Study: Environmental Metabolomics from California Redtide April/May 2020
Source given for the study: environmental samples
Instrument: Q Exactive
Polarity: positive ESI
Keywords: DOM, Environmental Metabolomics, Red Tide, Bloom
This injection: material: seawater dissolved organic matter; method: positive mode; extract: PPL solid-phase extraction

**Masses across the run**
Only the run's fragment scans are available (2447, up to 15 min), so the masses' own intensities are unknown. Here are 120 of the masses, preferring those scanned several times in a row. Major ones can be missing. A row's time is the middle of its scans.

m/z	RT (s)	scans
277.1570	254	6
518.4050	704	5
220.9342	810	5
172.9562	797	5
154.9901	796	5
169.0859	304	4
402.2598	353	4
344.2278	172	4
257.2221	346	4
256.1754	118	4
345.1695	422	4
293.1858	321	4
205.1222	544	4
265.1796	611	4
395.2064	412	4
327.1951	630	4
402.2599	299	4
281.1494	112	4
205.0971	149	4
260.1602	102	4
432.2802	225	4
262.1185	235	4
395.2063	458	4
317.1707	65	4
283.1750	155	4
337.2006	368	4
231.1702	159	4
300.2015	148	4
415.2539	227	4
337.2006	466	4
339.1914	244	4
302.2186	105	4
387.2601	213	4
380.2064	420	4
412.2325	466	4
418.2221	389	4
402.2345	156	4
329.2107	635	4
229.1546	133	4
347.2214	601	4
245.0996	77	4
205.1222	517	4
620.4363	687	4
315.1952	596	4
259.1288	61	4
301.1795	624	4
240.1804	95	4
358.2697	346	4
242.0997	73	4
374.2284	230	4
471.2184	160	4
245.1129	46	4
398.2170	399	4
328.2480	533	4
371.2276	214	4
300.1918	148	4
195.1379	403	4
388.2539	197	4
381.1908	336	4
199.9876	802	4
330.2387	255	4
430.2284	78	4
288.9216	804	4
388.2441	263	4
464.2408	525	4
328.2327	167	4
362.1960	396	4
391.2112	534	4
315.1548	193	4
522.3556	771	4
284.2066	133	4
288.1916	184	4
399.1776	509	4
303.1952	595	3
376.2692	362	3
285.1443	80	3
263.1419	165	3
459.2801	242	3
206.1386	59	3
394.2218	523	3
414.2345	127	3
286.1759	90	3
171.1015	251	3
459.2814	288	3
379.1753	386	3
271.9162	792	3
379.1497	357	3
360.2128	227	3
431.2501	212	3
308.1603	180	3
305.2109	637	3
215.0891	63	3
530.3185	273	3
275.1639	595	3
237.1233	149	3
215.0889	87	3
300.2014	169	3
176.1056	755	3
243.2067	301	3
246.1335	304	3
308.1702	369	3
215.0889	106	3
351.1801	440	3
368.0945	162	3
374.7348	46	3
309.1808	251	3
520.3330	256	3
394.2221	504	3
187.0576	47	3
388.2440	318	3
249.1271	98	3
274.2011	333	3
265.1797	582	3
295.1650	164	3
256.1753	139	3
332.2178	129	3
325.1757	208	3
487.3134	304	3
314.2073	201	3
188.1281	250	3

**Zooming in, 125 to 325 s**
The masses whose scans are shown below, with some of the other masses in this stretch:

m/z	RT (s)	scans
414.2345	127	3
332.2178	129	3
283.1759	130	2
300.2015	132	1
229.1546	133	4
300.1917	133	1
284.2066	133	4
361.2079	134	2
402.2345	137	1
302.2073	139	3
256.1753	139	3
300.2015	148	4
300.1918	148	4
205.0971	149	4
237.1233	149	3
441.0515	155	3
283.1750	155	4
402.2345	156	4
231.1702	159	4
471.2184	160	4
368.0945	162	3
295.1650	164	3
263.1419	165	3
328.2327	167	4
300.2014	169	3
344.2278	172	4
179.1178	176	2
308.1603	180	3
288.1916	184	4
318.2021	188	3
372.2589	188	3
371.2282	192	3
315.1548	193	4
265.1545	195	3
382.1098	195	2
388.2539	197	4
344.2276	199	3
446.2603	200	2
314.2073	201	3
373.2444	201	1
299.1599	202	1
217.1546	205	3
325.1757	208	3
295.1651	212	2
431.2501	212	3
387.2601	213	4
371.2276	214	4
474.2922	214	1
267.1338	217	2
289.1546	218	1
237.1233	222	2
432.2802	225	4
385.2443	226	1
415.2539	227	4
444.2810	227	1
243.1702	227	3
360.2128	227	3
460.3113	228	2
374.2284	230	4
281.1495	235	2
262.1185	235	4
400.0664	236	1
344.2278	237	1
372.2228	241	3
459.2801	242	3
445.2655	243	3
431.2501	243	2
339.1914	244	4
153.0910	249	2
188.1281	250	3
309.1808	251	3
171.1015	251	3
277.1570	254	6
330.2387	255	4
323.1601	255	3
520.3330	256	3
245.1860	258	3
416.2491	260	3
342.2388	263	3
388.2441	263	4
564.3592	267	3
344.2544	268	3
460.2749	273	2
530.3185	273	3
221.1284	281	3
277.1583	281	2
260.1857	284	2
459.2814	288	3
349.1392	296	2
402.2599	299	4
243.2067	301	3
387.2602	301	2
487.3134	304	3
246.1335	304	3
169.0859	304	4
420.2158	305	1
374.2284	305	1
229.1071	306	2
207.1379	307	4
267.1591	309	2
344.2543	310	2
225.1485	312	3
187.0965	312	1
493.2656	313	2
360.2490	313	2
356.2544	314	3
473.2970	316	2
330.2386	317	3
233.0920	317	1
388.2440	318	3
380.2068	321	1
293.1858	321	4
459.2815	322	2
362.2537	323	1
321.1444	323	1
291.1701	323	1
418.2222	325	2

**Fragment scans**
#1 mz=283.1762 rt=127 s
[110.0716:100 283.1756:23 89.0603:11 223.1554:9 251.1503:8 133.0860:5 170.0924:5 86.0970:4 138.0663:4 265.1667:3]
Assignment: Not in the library, but it fragments like Histidinyl-Isoleucine (CCC(C)C(NC(=O)C(N)Cc1c[nH]cn1)C(=O)O) offset by +14.0157 = +CH2. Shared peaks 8, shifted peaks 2. Likely C13H22N4O3, observed as [M+H]+. Suggests one more CH2 (methylated form or homolog). The formula is firmer than the structure.
Fragment ions:
86.0970 C5H12N+
110.0716 C5H8N3+
138.0663 C6H8N3O+
170.0924 C7H12N3O2+
223.1554 C11H19N4O+ (C2H4O2 lost)
251.1503 C12H19N4O2+ (CH4O lost)
265.1667 C13H21N4O2+ (H2O lost)
283.1756 precursor

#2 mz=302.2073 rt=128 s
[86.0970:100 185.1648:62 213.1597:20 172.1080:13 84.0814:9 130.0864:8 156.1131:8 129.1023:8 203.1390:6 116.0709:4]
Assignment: Likely formula C14H27N3O4 ([M+H]+, ion C14H28N3O4+). Class: Polypeptides.
Fragment ions:
84.0814 C5H10N+
86.0970 C5H12N+
129.1023 C6H13N2O+
130.0864 C6H12NO2+
156.1131 C7H14N3O+
172.1080 C7H14N3O2+
185.1648 C10H21N2O+
203.1390 C9H19N2O3+ (C5H9NO lost)
213.1597 C11H21N2O2+ (C3H7NO2 lost)

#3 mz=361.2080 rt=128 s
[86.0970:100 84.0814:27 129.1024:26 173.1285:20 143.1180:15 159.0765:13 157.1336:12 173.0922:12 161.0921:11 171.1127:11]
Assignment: Likely formula C15H28N4O6 ([M+H]+, ion C15H29N4O6+).
Fragment ions:
84.0814 C5H10N+
86.0970 C5H12N+
129.1024 C6H13N2O+
143.1180 C7H15N2O+
157.1336 C8H17N2O+
159.0765 C6H11N2O3+
161.0921 C6H13N2O3+
171.1127 C8H15N2O2+
173.0922 C7H13N2O3+
173.1285 C8H17N2O2+

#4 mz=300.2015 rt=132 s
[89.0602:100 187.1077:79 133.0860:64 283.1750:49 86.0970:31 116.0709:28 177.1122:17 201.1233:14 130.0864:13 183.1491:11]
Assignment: Appears at about the same time as scan 1, and the two masses fit one molecule, C13H22N4O3, as [M+H]+ there and [M+NH4]+ here. From this scan alone: The ion is C12H30NO7+.
Fragment ions:
89.0602 C4H9O2+
283.1750 C12H27O7+ (NH3 lost)

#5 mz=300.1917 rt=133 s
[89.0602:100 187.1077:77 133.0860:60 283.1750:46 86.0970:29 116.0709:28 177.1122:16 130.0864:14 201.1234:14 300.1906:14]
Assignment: Likely formula C14H25N3O4 ([M+H]+, ion C14H26N3O4+).
Fragment ions:
86.0970 C5H12N+
116.0709 C5H10NO2+
130.0864 C6H12NO2+
187.1077 C8H15N2O3+
201.1234 C9H17N2O3+ (C5H9NO lost)
300.1906 precursor

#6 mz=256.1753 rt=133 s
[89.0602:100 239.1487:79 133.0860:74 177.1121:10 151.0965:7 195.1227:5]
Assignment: [M+NH4]+ of C10H22O6: pentaethylene glycol, OCCOCCOCCOCCOCCO. Class: Organooxygen compounds.
Ranked candidates for C10H22O6 [M+NH4]+:
pentaethylene glycol, OCCOCCOCCOCCOCCO, p=0.91
other, p=0.09
Fragment ions:
89.0602 C4H9O2+ (*CCOCCO)
151.0965 C6H15O4+ (*OCCOCCOCCO)
177.1121 C8H17O4+ (*CCOCCOCCOCCO)
195.1227 C8H19O5+ (*OCCOCCOCCOCCO)
239.1487 C10H23O6+ (NH3 lost)

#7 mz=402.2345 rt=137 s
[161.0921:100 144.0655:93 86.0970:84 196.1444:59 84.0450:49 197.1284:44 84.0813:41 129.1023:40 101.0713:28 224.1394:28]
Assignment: Likely formula C17H31N5O6 ([M+H]+, ion C17H32N5O6+). Class: Polypeptides.
Fragment ions:
84.0450 C4H6NO+
84.0813 C5H10N+
86.0970 C5H12N+
101.0713 C4H9N2O+
129.1023 C6H13N2O+
144.0655 C6H10NO3+
161.0921 C6H13N2O3+
196.1444 C10H18N3O+
197.1284 C10H17N2O2+
224.1394 C11H18N3O2+

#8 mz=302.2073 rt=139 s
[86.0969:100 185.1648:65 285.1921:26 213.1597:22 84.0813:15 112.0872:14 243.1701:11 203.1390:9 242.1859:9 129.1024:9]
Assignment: Likely formula C14H27N3O4 ([M+H]+, ion C14H28N3O4+).
Fragment ions:
84.0813 C5H10N+
86.0969 C5H12N+
112.0872 C5H10N3+
129.1024 C6H13N2O+
185.1648 C10H21N2O+
203.1390 C9H19N2O3+ (C5H9NO lost)
213.1597 C11H21N2O2+ (C3H7NO2 lost)
242.1859 C12H24N3O2+ (C2H4O2 lost)
243.1701 C12H23N2O3+ (C2H5NO lost)

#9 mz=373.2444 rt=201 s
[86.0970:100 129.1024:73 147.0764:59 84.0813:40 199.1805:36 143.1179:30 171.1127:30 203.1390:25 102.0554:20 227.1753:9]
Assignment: Likely formula C17H32N4O5 ([M+H]+, ion C17H33N4O5+).
Fragment ions:
84.0813 C5H10N+
86.0970 C5H12N+
102.0554 C4H8NO2+
129.1024 C6H13N2O+
143.1179 C7H15N2O+
147.0764 C5H11N2O3+
171.1127 C8H15N2O2+
199.1805 C11H23N2O+
203.1390 C9H19N2O3+
227.1753 C12H23N2O2+

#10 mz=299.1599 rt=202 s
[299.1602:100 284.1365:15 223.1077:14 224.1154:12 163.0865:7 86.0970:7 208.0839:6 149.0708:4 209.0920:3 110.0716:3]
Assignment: Ion formula probably C14H23N2O5+. This spectrum alone may not be enough to confirm it.
Fragment ions:
86.0970 C5H12N+
149.0708 C8H9N2O+
163.0865 C9H11N2O+
208.0839 C10H12N2O3+•
209.0920 C10H13N2O3+ (C4H10O2 lost)
223.1077 C11H15N2O3+ (C3H8O2 lost)
224.1154 C11H16N2O3+•
284.1365 C13H20N2O5+•
299.1602 precursor

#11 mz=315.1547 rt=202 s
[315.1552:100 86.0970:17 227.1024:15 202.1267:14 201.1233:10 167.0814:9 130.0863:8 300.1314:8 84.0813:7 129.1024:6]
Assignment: Ion formula probably C14H23N2O6+. This spectrum alone may not be enough to confirm it.
Ranked candidates for C14H22N2O6 [M+H]+:
CC(C)C(NC(=O)C1CCCN1C(=O)CCC(=O)O)C(=O)O (in silico), p=0.13
other, p=0.87
Fragment ions:
84.0813 C5H10N+
86.0970 C5H12N+
129.1024 C6H13N2O+
130.0863 C6H12NO2+
167.0814 C8H11N2O2+
201.1233 C9H17N2O3+
227.1024 C10H15N2O4+ (C4H8O2 lost)
300.1314 C13H20N2O6+•
315.1552 precursor

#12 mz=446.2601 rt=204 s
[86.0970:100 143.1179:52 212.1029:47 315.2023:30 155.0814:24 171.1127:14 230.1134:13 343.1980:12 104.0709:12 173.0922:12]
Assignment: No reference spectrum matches. Tentative formulas, best first: C19H36N5O7+, score 0.11. Small ions: 173.0922 C7H13N2O3+, 171.1127 C8H15N2O2+, 155.0814 C7H11N2O2+, 143.1179 C7H15N2O+, 104.0709 C4H10NO2+, 86.0970 C5H12N+. Possible markers: 86.0970 (leucine or isoleucine immonium).

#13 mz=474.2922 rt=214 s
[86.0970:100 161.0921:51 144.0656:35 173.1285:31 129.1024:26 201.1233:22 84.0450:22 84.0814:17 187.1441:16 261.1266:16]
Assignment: Likely formula C21H39N5O7 ([M+H]+, ion C21H40N5O7+). A better scan would help confirm this.
Fragment ions:
84.0450 C4H6NO+
84.0814 C5H10N+
86.0970 C5H12N+
129.1024 C6H13N2O+
144.0656 C6H10NO3+
161.0921 C6H13N2O3+
173.1285 C8H17N2O2+
187.1441 C9H19N2O2+
201.1233 C9H17N2O3+

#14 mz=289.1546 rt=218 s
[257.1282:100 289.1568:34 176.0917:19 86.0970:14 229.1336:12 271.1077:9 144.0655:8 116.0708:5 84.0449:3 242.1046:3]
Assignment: Tentatively COC(=O)c1ccc(C)cc1C1=NC(C)(C(C)C)C(=O)N1 (C16H20N2O3, [M+H]+).
Ranked candidates for C16H20N2O3 [M+H]+:
COC(=O)c1ccc(C)cc1C1=NC(C)(C(C)C)C(=O)N1, p=0.60
Imazamethabenz methyl (meta), COC(=O)c1cc(C)ccc1C1=NC(C)(C(C)C)C(=O)N1, p=0.16
Rollipyrrole, C=CC1=C(C)C(=O)NC1(C=C1NC(=O)C(CC)=C1C)OC, p=0.06
CCC1=C(C)C(=O)NC1=Cc1[nH]c(C)c(C(=O)OC)c1C, p=0.04
other, p=0.14
Fragment ions:
86.0970 C5H12N+
116.0708 C5H10NO2+
144.0655 C6H10NO3+
229.1336 C14H17N2O+ (C2H4O2 lost)
257.1282 C15H17N2O2+ (CH4O lost)
289.1568 precursor

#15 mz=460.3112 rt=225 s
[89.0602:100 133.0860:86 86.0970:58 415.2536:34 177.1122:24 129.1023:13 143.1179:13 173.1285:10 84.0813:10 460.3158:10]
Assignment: Ion formula probably C20H46NO10+. Class: Organooxygen compounds. A better scan would help confirm this.
Fragment ions:
89.0602 C4H9O2+
177.1122 C8H17O4+
415.2536 C18H39O10+ (C2H7N lost)
460.3158 precursor

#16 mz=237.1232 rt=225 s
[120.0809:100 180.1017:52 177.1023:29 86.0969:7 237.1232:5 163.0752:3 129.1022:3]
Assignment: [M+H]+ of C12H16N2O3; probably methyl (2S)-2-[(2-aminoacetyl)amino]-3-phenylpropanoate, COC(=O)C(Cc1ccccc1)NC(=O)CN or a near isomer. Class: Carboxylic acids and derivatives.
Fragment ions:
86.0969 C5H12N+
120.0809 C8H10N+
177.1023 C10H13N2O+ (C2H4O2 lost)
180.1017 C10H14NO2+ (C2H3NO lost)
237.1232 precursor

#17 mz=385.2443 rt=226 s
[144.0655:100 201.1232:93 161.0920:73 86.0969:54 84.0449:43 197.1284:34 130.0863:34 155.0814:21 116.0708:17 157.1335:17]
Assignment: Likely formula C18H32N4O5 ([M+H]+, ion C18H33N4O5+). Class: Polypeptides. A better scan would help confirm this.
Ranked candidates for C18H32N4O5 [M+H]+:
CC(C)CC(N)C(=O)NCC(=O)N1CCCC1C(=O)NC(C(=O)O)C(C)C (in silico), p=0.08
CCC(C)C(N)C(=O)NCC(=O)N1CCCC1C(=O)NC(C(=O)O)C(C)C (in silico), p=0.06
other, p=0.86
Fragment ions:
84.0449 C4H6NO+
86.0969 C5H12N+
116.0708 C5H10NO2+
130.0863 C6H12NO2+
144.0655 C6H10NO3+
155.0814 C7H11N2O2+
157.1335 C8H17N2O+
161.0920 C6H13N2O3+
197.1284 C10H17N2O2+
201.1232 C9H17N2O3+

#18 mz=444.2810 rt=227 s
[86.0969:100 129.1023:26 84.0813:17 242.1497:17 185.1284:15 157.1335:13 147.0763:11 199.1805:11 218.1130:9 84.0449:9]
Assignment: Ion formula probably C20H38N5O6+.
Fragment ions:
84.0449 C4H6NO+
84.0813 C5H10N+
86.0969 C5H12N+
129.1023 C6H13N2O+
147.0763 C5H11N2O3+
157.1335 C8H17N2O+
185.1284 C9H17N2O2+
199.1805 C11H23N2O+
218.1130 C8H16N3O4+
242.1497 C11H20N3O3+

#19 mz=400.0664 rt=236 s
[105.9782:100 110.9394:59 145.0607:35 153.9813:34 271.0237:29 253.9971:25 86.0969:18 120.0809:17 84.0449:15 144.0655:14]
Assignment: Likely formula C12H21N3O6S3 ([M+H]+, ion C12H22N3O6S3+).
Fragment ions:
84.0449 C4H6NO+
86.0969 C5H12N+
105.9782 C2H4NS2+
120.0809 C8H10N+
144.0655 C6H10NO3+
145.0607 C5H9N2O3+
153.9813 C2H4NO5S+
253.9971 C7H12NO3S3+
271.0237 C7H15N2O3S3+

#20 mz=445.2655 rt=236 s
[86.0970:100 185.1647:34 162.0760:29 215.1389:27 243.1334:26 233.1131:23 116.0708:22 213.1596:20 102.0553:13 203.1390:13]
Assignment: Likely formula C20H36N4O7 ([M+H]+, ion C20H37N4O7+).
Fragment ions:
86.0970 C5H12N+
102.0553 C4H8NO2+
116.0708 C5H10NO2+
162.0760 C6H12NO4+
185.1647 C10H21N2O+
203.1390 C9H19N2O3+
213.1596 C11H21N2O2+
215.1389 C10H19N2O3+
233.1131 C9H17N2O5+
243.1334 C11H19N2O4+

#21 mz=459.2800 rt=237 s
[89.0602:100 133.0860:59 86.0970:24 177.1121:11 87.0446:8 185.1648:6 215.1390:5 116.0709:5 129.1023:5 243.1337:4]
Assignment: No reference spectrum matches. No confident formula. Small ions: 116.0709 C5H10NO2+, 89.0602 C4H9O2+, 87.0446 C4H7O2+, 86.0970 C5H12N+. Possible markers: 89.0602 (polyethylene glycol unit), 86.0970 (leucine or isoleucine immonium).

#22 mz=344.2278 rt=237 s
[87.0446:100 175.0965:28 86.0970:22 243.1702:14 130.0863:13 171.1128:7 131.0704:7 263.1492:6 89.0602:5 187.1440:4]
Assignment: Ion formula probably C14H34NO8+. This ion alone may not settle the call.
Fragment ions:
86.0970 C5H12N+
87.0446 C4H7O2+
89.0602 C4H9O2+
130.0863 C6H12NO2+
131.0704 C6H11O3+
175.0965 C8H15O4+
263.1492 C12H23O6+

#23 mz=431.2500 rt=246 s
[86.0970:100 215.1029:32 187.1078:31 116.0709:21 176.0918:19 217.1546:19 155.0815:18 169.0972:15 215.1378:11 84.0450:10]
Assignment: Likely formula C19H34N4O7 ([M+H]+, ion C19H35N4O7+). Class: Polypeptides. A better scan would help confirm this.
Fragment ions:
84.0450 C4H6NO+
86.0970 C5H12N+
116.0709 C5H10NO2+
155.0815 C7H11N2O2+
169.0972 C8H13N2O2+
176.0918 C7H14NO4+
187.1078 C8H15N2O3+
215.1029 C9H15N2O4+
217.1546 C10H21N2O3+

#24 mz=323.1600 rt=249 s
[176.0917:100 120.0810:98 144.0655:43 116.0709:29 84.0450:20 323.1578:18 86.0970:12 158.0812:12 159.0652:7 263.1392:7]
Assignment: [M+H]+ of C16H22N2O5; probably COC(=O)CCC(NC(=O)C(N)Cc1ccccc1)C(=O)OC or a near isomer. Class: Carboxylic acids and derivatives.
Fragment ions:
84.0450 C4H6NO+
86.0970 C5H12N+
116.0709 C5H10NO2+
120.0810 C8H10N+
144.0655 C6H10NO3+
158.0812 C7H12NO3+
159.0652 C7H11O4+
176.0917 C7H14NO4+
263.1392 C14H19N2O3+ (C2H4O2 lost)
323.1578 precursor

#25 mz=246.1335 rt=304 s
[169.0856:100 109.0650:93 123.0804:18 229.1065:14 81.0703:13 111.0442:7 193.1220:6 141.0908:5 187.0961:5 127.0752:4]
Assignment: Likely formula C11H16O5 ([M+NH4]+, ion C11H20NO5+).
Fragment ions:
81.0703 C6H9+
109.0650 C7H9O+
111.0442 C6H7O2+
123.0804 C8H11O+
141.0908 C8H13O2+
169.0856 C9H13O3+ (C2H7NO2 lost)
187.0961 C9H15O4+ (C2H5NO lost)
229.1065 C11H17O5+ (NH3 lost)

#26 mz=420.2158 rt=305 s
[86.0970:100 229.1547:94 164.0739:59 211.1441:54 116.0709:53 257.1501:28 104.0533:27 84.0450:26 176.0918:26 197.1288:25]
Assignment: Likely formula C18H33N3O6S ([M+H]+, ion C18H34N3O6S+).
Fragment ions:
84.0450 C4H6NO+
86.0970 C5H12N+
104.0533 C4H10NS+
116.0709 C5H10NO2+
164.0739 C6H14NO2S+
176.0918 C7H14NO4+
197.1288 C10H17N2O2+
211.1441 C11H19N2O2+
229.1547 C11H21N2O3+
257.1501 C12H21N2O4+

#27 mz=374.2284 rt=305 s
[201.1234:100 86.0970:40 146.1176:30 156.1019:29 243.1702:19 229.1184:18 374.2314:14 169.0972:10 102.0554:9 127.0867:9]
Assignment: Likely formula C17H31N3O6 ([M+H]+, ion C17H32N3O6+). Class: Polypeptides.
Fragment ions:
86.0970 C5H12N+
102.0554 C4H8NO2+
127.0867 C6H11N2O+
146.1176 C7H16NO2+
156.1019 C8H14NO2+
169.0972 C8H13N2O2+
201.1234 C9H17N2O3+
229.1184 C10H17N2O4+
243.1702 C12H23N2O3+
374.2314 precursor

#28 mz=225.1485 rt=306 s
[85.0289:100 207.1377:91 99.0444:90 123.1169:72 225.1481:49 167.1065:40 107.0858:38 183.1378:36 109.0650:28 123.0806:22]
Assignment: The ion is C13H21O3+.
Fragment ions:
85.0289 C4H5O2+
99.0444 C5H7O2+
107.0858 C8H11+
109.0650 C7H9O+
123.0806 C8H11O+
123.1169 C9H15+
167.1065 C10H15O2+ (C3H6O lost)
183.1378 C11H19O2+ (C2H2O lost)
207.1377 C13H19O2+ (H2O lost)
225.1481 precursor

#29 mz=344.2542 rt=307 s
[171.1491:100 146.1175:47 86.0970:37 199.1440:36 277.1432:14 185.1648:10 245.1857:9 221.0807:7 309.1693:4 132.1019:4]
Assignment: Likely formula C17H33N3O4 ([M+H]+, ion C17H34N3O4+). Class: Polypeptides.
Fragment ions:
86.0970 C5H12N+
132.1019 C6H14NO2+
146.1175 C7H16NO2+
171.1491 C9H19N2O+
185.1648 C10H21N2O+
199.1440 C10H19N2O2+
245.1857 C12H25N2O3+ (C5H9NO lost)

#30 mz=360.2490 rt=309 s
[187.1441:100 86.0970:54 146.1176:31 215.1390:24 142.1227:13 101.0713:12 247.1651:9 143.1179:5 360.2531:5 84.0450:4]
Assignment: Likely formula C17H33N3O5 ([M+H]+, ion C17H34N3O5+). Class: Polypeptides.
Fragment ions:
86.0970 C5H12N+
101.0713 C4H9N2O+
142.1227 C8H16NO+
143.1179 C7H15N2O+
146.1176 C7H16NO2+
187.1441 C9H19N2O2+
215.1390 C10H19N2O3+
247.1651 C11H23N2O4+
360.2531 precursor

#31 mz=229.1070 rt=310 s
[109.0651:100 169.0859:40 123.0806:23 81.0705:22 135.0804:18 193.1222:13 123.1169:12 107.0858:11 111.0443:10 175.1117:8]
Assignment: Elutes with scan 25, and the two masses fit one molecule, C11H16O5, as [M+NH4]+ there and [M+H]+ here. That would make the ion C11H17O5+.
Fragment ions:
81.0705 C6H9+
107.0858 C8H11+
109.0651 C7H9O+
111.0443 C6H7O2+
123.0806 C8H11O+
123.1169 C9H15+
169.0859 C9H13O3+ (C2H4O2 lost)

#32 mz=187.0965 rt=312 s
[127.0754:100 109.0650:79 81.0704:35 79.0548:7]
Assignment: Likely formula C9H14O4 ([M+H]+, ion C9H15O4+).
Fragment ions:
79.0548 C6H7+
81.0704 C6H9+
109.0650 C7H9O+ (C2H6O3 lost)
127.0754 C7H11O2+ (C2H4O2 lost)

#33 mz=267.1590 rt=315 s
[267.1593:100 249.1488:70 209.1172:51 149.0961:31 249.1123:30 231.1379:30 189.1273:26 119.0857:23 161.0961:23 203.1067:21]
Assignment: The ion is C15H23O4+.
Fragment ions:
119.0857 C9H11+
149.0961 C10H13O+
161.0961 C11H13O+
189.1273 C13H17O+ (C2H6O3 lost)
203.1067 C13H15O2+
209.1172 C12H17O3+ (C3H6O lost)
231.1379 C15H19O2+ (2 H2O lost)
249.1488 C15H21O3+ (H2O lost)
267.1593 precursor

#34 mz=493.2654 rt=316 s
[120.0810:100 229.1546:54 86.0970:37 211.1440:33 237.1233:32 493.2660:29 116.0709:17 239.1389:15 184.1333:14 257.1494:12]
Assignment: Likely formula C24H36N4O7 ([M+H]+, ion C24H37N4O7+).
Fragment ions:
86.0970 C5H12N+
116.0709 C5H10NO2+
120.0810 C8H10N+
184.1333 C10H18NO2+
211.1440 C11H19N2O2+
229.1546 C11H21N2O3+
237.1233 C12H17N2O3+
239.1389 C12H19N2O3+
257.1494 C12H21N2O4+
493.2660 precursor

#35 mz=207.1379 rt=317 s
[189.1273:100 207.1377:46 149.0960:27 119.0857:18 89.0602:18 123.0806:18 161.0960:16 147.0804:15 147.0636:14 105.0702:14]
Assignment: The ion is C13H19O2+. Possibly formed in the source.
Fragment ions:
105.0702 C8H9+
119.0857 C9H11+ (C4H8O2 lost)
123.0806 C8H11O+ (C5H8O lost)
147.0804 C10H11O+ (C3H8O lost)
149.0960 C10H13O+ (C3H6O lost)
161.0960 C11H13O+ (C2H6O lost)
189.1273 C13H17O+ (H2O lost)
207.1377 precursor

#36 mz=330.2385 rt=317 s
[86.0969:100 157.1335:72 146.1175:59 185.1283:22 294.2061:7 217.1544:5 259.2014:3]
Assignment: Likely formula C16H31N3O4 ([M+H]+, ion C16H32N3O4+). Class: Polypeptides.
Fragment ions:
86.0969 C5H12N+
146.1175 C7H16NO2+
157.1335 C8H17N2O+
185.1283 C9H17N2O2+
217.1544 C10H21N2O3+

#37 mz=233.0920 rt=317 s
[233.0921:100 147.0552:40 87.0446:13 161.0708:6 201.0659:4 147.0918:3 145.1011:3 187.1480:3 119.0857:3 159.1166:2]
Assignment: Likely formula C12H12N2O3 ([M+H]+, ion C12H13N2O3+).
Ranked candidates for C12H12N2O3 [M+H]+:
methyl 3-(4-oxoquinazolin-3-yl)propanoate, COC(=O)CCn1cnc2ccccc2c1=O, p=0.23
other, p=0.77
Fragment ions:
87.0446 C4H7O2+
119.0857 C9H11+
147.0552 C8H7N2O+ (C4H6O2 lost)
147.0918 C9H11N2+ (C3H2O3 lost)
161.0708 C9H9N2O+ (C3H4O2 lost)
201.0659 C11H9N2O2+ (CH4O lost)
233.0921 precursor

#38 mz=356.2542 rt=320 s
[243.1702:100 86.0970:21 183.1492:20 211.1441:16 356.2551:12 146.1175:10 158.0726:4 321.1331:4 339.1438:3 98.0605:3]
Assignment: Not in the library, but it fragments like diprotin A (CCC(C)C(N)C(=O)N1CCCC1C(=O)NC(C(=O)O)C(C)CC) offset by +14.0157 = +CH2. (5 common, 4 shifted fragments) Ion C18H34N3O4+, neutral C18H33N3O4. The scaffold is a hypothesis.
Fragment ions:
86.0970 C5H12N+
98.0605 C5H8NO+
146.1175 C7H16NO2+
183.1492 C10H19N2O+
211.1441 C11H19N2O2+
243.1702 C12H23N2O3+
356.2551 precursor

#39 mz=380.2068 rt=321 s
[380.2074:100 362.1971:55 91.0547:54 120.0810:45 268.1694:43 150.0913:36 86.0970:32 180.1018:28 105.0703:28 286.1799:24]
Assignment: The ion is C20H30NO6+.
Fragment ions:
86.0970 C5H12N+
91.0547 C7H7+
105.0703 C8H9+
120.0810 C8H10N+
150.0913 C9H12NO+
180.1018 C10H14NO2+
268.1694 C18H22NO+
286.1799 C18H24NO2+ (C2H6O4 lost)
362.1971 C20H28NO5+ (H2O lost)
380.2074 precursor

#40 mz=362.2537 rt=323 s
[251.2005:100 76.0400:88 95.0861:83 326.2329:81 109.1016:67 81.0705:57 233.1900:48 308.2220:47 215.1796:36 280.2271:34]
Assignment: Likely formula C18H35NO6 ([M+H]+, ion C18H36NO6+). Class: Carboxylic acids and derivatives.
Ranked candidates for C18H35NO6 [M+H]+:
O=C(O)CNC(=O)CCCCCCCC(O)C(O)CCCCCCO (in silico), p=0.16
other, p=0.84
Fragment ions:
76.0400 C2H6NO2+
81.0705 C6H9+
95.0861 C7H11+
109.1016 C8H13+
215.1796 C16H23+
233.1900 C16H25O+
251.2005 C16H27O2+
280.2271 C17H30NO2+
308.2220 C18H30NO3+ (3 H2O lost)
326.2329 C18H32NO4+ (2 H2O lost)

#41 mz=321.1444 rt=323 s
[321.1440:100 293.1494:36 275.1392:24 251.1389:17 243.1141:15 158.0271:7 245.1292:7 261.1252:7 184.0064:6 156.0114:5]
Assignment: The ion is C16H21N2O5+.
Fragment ions:
245.1292 C14H17N2O2+ (C2H4O3 lost)
251.1389 C13H19N2O3+ (C3H2O2 lost)
275.1392 C15H19N2O3+ (CH2O2 lost)
293.1494 C15H21N2O4+ (CO lost)
321.1440 precursor

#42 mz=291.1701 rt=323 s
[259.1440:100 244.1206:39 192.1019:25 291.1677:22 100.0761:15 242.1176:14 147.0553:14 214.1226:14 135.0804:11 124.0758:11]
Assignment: Likely formula C16H22N2O3 ([M+H]+, ion C16H23N2O3+).
Fragment ions:
100.0761 C5H10NO+
124.0758 C7H10NO+
147.0553 C8H7N2O+
192.1019 C11H14NO2+ (C5H9NO lost)
214.1226 C14H16NO+ (C2H7NO2 lost)
242.1176 C15H16NO2+
244.1206 C14H16N2O2+•
259.1440 C15H19N2O2+ (CH4O lost)
291.1677 precursor

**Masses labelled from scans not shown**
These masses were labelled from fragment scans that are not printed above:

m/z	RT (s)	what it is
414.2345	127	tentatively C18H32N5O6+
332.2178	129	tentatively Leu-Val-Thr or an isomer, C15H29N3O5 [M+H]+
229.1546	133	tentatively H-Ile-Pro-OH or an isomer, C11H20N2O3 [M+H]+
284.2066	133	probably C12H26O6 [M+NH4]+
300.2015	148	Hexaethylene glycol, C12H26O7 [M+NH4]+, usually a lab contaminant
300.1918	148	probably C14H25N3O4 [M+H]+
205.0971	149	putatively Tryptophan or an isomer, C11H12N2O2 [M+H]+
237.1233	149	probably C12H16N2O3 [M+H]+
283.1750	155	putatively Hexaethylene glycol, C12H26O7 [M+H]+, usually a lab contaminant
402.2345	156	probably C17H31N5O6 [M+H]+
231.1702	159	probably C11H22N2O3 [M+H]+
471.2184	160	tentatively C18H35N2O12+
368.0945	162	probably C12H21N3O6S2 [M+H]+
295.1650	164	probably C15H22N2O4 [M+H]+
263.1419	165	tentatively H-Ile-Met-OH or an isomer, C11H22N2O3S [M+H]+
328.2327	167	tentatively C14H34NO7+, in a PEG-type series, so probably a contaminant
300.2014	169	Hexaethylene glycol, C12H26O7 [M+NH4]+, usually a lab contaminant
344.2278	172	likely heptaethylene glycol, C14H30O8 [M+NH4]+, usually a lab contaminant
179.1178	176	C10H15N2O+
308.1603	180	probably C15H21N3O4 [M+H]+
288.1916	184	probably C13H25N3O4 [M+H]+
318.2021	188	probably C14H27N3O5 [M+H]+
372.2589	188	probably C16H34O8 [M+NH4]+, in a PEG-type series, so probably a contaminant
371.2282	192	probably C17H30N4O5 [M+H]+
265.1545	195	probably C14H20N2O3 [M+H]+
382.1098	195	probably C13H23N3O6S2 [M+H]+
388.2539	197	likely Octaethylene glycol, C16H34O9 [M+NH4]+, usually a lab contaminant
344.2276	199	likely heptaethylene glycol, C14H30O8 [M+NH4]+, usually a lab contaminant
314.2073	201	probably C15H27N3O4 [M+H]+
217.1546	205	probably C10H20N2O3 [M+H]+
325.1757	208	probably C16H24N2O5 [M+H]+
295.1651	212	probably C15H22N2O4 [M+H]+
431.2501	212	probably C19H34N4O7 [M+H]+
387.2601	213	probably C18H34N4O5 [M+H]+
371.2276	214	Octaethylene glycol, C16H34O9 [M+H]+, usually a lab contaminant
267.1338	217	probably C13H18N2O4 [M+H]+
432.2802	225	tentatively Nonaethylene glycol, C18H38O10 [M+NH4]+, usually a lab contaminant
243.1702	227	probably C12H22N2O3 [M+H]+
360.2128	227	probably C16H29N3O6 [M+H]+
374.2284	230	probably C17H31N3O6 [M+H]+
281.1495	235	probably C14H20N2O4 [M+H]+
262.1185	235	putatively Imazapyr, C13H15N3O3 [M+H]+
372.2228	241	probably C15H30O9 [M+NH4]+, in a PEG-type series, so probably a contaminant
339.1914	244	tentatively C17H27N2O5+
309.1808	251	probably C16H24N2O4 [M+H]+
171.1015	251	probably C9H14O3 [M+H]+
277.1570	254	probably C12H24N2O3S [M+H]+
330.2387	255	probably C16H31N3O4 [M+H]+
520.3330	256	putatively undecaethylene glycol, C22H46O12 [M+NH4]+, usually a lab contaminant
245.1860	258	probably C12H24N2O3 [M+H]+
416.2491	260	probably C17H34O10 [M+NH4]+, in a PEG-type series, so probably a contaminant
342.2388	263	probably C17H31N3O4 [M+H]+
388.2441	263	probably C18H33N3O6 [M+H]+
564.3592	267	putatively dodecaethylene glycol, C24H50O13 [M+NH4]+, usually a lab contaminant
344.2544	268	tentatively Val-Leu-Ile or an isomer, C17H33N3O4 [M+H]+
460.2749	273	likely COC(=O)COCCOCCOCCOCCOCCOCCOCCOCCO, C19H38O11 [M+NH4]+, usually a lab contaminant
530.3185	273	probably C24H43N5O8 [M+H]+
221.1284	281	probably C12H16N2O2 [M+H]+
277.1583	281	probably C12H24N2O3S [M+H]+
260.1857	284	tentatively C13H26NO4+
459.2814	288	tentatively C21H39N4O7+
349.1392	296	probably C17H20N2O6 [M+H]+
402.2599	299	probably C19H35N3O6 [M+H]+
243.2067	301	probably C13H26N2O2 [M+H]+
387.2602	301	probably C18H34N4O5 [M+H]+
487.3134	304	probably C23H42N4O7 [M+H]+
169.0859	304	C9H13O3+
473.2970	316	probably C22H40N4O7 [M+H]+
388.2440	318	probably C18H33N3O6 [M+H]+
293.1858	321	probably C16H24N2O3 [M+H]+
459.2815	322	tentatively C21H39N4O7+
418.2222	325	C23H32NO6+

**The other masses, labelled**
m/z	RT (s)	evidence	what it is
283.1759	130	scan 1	probably C13H22N4O3 [M+H]+
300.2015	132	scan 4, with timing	C12H30NO7+, though it may just be [M+NH4]+ of the molecule that gives 283.1759 (C13H22N4O3)
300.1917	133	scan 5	probably C14H25N3O4 [M+H]+
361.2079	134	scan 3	probably C15H28N4O6 [M+H]+
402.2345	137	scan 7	probably C17H31N5O6 [M+H]+
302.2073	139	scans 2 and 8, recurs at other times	probably C14H27N3O4 [M+H]+ (perhaps background, or a peak's tail)
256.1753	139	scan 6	pentaethylene glycol, C10H22O6 [M+NH4]+, usually a lab contaminant
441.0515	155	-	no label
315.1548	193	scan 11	tentatively C14H23N2O6+
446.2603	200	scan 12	no label
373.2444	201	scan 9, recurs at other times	probably C17H32N4O5 [M+H]+ (perhaps background, or a peak's tail)
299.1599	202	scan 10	tentatively C14H23N2O5+
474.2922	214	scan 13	probably C21H39N5O7 [M+H]+
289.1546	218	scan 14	tentatively COC(=O)c1ccc(C)cc1C1=NC(C)(C(C)C)C(=O)N1, C16H20N2O3 [M+H]+
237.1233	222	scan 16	likely methyl (2S)-2-[(2-aminoacetyl)amino]-3-phenylpropanoate or an isomer, C12H16N2O3 [M+H]+
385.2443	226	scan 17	probably C18H32N4O5 [M+H]+
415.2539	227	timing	probably [M+H]+ of the molecule that gives 432.2802 (tentatively Nonaethylene glycol), usually a lab contaminant
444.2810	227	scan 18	tentatively C20H38N5O6+
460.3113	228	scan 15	tentatively C20H46NO10+, in a PEG-type series, so probably a contaminant
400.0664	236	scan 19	probably C12H21N3O6S3 [M+H]+
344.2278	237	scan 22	tentatively C14H34NO8+, in a PEG-type series, so probably a contaminant
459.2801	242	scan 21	no label
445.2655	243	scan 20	probably C20H36N4O7 [M+H]+
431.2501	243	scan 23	probably C19H34N4O7 [M+H]+
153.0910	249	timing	probably [M+H-H2O]+ of the molecule that gives 171.1015 (C9H14O3)
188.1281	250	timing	probably [M+NH4]+ of the molecule that gives 171.1015 (C9H14O3)
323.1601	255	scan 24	likely COC(=O)CCC(NC(=O)C(N)Cc1ccccc1)C(=O)OC or an isomer, C16H22N2O5 [M+H]+
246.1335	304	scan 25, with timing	probably [M+NH4]+ of the molecule that gives 229.1071 (C11H16O5)
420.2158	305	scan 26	probably C18H33N3O6S [M+H]+
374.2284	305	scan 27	probably C17H31N3O6 [M+H]+
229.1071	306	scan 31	probably C11H16O5 [M+H]+
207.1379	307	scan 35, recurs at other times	C13H19O2+ (perhaps background, or a peak's tail)
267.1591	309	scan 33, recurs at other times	C15H23O4+ (perhaps background, or a peak's tail)
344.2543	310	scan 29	probably C17H33N3O4 [M+H]+
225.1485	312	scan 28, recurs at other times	C13H21O3+ (perhaps background, or a peak's tail)
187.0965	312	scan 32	probably C9H14O4 [M+H]+
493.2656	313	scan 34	probably C24H36N4O7 [M+H]+
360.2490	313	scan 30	probably C17H33N3O5 [M+H]+
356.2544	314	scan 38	C18H34N3O4+
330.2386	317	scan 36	probably C16H31N3O4 [M+H]+
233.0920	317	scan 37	probably C12H12N2O3 [M+H]+
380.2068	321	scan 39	C20H30NO6+
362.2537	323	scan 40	probably C18H35NO6 [M+H]+
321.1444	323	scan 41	C16H21N2O5+
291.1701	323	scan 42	probably C16H22N2O3 [M+H]+

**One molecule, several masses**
- At 225 s, 2 masses probably come from one molecule, tentatively Nonaethylene glycol (C18H38O10), usually a lab contaminant: 432.2802 [M+NH4]+ and 415.2539 [M+H]+.
- At 251 s, 3 masses probably come from one molecule, C9H14O3: 171.1015 [M+H]+, 188.1281 [M+NH4]+ and 153.0910 [M+H-H2O]+.
- At 306 s, 2 masses probably come from one molecule, C11H16O5: 229.1071 [M+H]+ and 246.1335 [M+NH4]+.